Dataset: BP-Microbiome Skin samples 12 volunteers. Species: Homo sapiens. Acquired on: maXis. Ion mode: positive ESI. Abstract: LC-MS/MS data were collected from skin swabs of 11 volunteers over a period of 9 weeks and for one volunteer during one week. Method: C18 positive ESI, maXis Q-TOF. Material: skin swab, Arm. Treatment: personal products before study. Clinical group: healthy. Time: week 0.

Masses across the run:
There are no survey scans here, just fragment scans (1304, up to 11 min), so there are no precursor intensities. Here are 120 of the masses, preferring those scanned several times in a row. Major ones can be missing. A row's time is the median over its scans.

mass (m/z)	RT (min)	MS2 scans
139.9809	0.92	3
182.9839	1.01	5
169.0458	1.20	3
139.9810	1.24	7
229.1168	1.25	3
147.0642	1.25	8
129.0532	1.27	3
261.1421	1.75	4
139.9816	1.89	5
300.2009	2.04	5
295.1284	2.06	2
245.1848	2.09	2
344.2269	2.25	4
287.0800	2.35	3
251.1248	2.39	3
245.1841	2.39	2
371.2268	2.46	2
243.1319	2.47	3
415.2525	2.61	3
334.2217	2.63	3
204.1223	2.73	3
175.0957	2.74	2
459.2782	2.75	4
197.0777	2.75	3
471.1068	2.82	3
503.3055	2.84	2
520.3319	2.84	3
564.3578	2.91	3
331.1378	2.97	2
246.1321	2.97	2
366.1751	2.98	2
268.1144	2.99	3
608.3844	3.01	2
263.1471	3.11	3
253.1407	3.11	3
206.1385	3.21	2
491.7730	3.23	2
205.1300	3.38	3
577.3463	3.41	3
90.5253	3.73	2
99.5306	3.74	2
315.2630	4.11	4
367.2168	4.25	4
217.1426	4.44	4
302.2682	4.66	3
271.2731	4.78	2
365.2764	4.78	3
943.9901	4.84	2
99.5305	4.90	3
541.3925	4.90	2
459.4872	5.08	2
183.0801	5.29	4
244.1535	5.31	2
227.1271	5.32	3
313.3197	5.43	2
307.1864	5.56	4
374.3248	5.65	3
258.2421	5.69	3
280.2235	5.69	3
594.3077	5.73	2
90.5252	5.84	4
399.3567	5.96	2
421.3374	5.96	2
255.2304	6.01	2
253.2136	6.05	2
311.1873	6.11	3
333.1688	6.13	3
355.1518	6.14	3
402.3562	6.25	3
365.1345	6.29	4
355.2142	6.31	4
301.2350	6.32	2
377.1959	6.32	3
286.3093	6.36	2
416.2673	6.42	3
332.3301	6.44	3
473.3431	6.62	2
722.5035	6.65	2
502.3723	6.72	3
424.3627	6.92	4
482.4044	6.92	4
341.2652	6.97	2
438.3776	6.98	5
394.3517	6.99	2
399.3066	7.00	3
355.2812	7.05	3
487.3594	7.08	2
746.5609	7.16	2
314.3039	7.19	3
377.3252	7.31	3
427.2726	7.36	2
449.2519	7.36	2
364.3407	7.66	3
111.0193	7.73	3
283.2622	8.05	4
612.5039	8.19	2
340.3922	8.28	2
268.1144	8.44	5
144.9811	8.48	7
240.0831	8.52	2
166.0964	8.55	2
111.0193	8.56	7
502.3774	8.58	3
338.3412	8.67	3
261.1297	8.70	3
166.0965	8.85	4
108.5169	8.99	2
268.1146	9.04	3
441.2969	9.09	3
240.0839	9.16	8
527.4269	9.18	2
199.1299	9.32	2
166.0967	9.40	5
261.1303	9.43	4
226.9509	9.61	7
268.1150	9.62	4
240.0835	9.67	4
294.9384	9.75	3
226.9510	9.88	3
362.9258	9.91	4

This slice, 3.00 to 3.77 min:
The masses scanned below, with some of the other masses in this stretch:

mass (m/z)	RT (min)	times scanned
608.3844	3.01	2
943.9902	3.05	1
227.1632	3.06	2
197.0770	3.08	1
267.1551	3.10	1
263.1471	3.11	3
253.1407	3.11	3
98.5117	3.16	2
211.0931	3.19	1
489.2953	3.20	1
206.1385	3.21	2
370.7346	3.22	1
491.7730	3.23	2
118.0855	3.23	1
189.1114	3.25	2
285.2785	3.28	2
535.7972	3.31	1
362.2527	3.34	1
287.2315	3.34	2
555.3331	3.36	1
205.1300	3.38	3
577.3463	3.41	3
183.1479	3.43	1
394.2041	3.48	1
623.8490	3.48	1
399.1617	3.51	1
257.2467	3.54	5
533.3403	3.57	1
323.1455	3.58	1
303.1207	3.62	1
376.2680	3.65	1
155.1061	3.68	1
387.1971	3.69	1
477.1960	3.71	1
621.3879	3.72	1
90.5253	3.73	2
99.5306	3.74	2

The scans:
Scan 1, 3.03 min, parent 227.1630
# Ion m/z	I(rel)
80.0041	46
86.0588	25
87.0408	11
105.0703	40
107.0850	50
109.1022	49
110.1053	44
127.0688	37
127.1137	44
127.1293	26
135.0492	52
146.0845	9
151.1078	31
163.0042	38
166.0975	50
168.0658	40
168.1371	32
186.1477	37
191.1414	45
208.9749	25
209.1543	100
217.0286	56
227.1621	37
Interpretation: The ion is C13H23O3+. This scan alone may not settle the call. Much of the strong signal is not assigned to this ion.

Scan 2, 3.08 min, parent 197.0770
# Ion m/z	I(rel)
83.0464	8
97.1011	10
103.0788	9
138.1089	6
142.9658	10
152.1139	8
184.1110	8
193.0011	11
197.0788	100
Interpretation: Tentative composition C8H14NaO4+. This ion alone may not settle the call.

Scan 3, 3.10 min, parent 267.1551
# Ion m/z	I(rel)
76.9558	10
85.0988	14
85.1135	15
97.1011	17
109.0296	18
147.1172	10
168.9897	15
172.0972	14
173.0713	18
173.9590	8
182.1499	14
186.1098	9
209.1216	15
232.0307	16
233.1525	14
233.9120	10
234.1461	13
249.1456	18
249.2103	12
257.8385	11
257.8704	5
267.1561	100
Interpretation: Tentative composition C13H24NaO4+. This ion alone may not settle the call.

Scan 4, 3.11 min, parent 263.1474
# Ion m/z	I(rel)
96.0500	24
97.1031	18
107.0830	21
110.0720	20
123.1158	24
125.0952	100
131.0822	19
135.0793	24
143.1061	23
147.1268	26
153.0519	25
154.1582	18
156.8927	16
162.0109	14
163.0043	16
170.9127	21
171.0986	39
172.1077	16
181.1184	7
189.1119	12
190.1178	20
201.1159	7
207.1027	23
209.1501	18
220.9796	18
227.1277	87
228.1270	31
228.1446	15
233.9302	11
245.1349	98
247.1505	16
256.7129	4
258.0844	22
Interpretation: Likely the lipid MG 9:1;O2 (C12H22O6, [M+H]+).

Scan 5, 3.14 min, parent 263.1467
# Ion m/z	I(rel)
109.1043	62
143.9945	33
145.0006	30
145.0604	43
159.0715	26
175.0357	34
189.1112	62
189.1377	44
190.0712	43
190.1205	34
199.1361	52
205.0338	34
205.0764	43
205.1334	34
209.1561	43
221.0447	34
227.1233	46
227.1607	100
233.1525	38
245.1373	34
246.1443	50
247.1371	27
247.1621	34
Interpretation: The ion is C12H23O6+. This scan alone may not settle the call. Much of the strong signal is not assigned to this ion.

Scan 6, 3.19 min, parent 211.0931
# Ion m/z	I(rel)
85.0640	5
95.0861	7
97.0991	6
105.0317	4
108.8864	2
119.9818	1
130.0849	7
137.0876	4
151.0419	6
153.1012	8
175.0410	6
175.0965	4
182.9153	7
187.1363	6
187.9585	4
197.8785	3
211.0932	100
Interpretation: The ion is C9H16NaO4+. This ion alone may not settle the call.

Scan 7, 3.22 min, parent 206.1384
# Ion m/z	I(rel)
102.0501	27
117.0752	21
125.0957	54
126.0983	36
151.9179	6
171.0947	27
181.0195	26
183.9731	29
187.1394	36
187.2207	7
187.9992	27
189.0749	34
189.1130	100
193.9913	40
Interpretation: Tentative composition C9H20NO4+. Much of the strong signal is not assigned to this ion.

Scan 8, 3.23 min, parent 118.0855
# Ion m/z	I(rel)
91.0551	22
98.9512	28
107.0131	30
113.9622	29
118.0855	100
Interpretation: Tentative composition C5H12NO2+. This scan alone may not settle the call.

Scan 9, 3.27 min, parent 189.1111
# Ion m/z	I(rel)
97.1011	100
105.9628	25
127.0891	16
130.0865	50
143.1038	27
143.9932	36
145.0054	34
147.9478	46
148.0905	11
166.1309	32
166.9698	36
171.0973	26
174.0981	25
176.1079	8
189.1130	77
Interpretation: The ion is C9H17O4+. This scan alone may not settle the call. Much of the strong signal is not assigned to this ion.

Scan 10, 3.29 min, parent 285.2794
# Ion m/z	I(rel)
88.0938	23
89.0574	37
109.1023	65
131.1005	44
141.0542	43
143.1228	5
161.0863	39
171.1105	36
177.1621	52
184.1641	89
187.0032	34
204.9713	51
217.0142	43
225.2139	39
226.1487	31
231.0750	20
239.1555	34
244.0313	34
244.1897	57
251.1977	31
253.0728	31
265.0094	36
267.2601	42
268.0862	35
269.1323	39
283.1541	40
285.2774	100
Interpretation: Tentative composition C18H37O2+. This scan alone may not settle the call. Much of the strong signal is not assigned to this ion.

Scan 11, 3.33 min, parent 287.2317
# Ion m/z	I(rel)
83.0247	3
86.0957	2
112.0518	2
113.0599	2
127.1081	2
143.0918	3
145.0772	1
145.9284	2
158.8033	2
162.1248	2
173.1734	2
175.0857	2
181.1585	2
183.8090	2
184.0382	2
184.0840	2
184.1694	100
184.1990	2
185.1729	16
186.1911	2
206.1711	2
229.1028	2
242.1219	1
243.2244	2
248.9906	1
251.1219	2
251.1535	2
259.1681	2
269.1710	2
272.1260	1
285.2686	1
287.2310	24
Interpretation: Tentative composition C15H31N2O3+. This scan alone may not settle the call. Estimated probability 0.90.
Assigned peaks: 287.2310: C15H31N2O3+ (precursor); 184.1694: C11H22NO+ (loss of C4H9NO2)
Structure candidates for C15H30N2O3 [M+H]+, most likely first: carboxymethyl-dimethyl-[3-(octanoylamino)propyl]azanium, CCCCCCCC(=O)NCCC[N+](C)(C)CC(=O)[O-] (0.19); none of these (0.81)

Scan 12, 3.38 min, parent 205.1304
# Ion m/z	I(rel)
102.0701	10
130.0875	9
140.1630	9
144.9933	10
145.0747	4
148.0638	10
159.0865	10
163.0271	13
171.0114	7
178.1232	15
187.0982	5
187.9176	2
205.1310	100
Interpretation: Tentative composition C10H18N2NaO+. This scan alone may not settle the call.

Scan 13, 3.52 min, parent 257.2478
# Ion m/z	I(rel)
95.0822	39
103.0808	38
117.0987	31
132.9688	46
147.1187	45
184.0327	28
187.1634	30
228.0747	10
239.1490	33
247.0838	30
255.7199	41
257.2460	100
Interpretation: Tentative composition C16H33O2+. This scan alone may not settle the call. Much of the strong signal is not assigned to this ion.

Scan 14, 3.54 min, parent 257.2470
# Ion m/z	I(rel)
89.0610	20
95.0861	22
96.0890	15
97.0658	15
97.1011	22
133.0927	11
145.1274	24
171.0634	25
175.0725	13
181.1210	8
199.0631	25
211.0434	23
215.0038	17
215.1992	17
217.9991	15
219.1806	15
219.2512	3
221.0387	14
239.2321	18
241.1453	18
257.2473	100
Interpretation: Tentative composition C16H33O2+.

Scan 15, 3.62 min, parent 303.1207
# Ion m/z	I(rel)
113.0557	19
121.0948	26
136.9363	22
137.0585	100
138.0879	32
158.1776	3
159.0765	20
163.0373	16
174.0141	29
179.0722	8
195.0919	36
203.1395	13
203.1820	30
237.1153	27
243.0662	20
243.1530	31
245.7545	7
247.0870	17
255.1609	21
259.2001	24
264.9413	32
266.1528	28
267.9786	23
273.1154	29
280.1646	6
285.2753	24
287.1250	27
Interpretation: Tentative composition C17H19O5+. This scan alone may not settle the call. Much of the strong signal is not assigned to this ion.

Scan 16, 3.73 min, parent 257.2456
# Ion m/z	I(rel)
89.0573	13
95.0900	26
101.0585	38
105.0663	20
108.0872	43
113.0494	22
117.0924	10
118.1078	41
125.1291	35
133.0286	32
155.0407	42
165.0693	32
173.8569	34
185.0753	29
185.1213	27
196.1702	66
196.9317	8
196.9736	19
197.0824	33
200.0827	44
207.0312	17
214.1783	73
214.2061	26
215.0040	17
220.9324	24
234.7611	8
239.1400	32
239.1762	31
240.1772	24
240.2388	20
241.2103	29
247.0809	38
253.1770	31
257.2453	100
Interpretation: Tentative composition C16H33O2+. This scan alone may not settle the call. Much of the strong signal is not assigned to this ion.

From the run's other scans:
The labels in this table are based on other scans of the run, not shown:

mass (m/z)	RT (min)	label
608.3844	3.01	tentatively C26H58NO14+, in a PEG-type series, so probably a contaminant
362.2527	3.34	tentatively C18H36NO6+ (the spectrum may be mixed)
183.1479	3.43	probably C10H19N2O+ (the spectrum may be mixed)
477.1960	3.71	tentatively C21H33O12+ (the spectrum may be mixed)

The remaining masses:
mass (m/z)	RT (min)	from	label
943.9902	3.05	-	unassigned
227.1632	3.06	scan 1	probably C13H23O3+ (the spectrum may be mixed)
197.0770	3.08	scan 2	tentatively C8H14NaO4+
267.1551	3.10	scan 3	tentatively C13H24NaO4+
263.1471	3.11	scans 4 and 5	likely MG 9:1;O2, C12H22O6 [M+H]+
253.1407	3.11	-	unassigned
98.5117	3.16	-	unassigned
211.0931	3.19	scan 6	probably C9H16NaO4+
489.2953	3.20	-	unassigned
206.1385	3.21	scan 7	tentatively C9H20NO4+ (the spectrum may be mixed)
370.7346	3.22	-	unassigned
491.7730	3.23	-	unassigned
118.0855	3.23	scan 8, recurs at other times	tentatively C5H12NO2+ (perhaps background, or a peak's tail)
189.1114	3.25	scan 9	probably C9H17O4+ (the spectrum may be mixed)
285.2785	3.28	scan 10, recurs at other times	tentatively C18H37O2+ (the spectrum may be mixed) (perhaps background, or a peak's tail)
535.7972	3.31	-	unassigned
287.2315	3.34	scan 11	tentatively C15H31N2O3+
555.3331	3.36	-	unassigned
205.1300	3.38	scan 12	tentatively C10H18N2NaO+
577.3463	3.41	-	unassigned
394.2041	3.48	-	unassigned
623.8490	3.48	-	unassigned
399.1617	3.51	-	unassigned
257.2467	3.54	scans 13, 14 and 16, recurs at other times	tentatively C16H33O2+ (the spectrum may be mixed) (perhaps background, or a peak's tail)
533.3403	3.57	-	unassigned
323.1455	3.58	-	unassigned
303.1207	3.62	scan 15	tentatively C17H19O5+ (the spectrum may be mixed)
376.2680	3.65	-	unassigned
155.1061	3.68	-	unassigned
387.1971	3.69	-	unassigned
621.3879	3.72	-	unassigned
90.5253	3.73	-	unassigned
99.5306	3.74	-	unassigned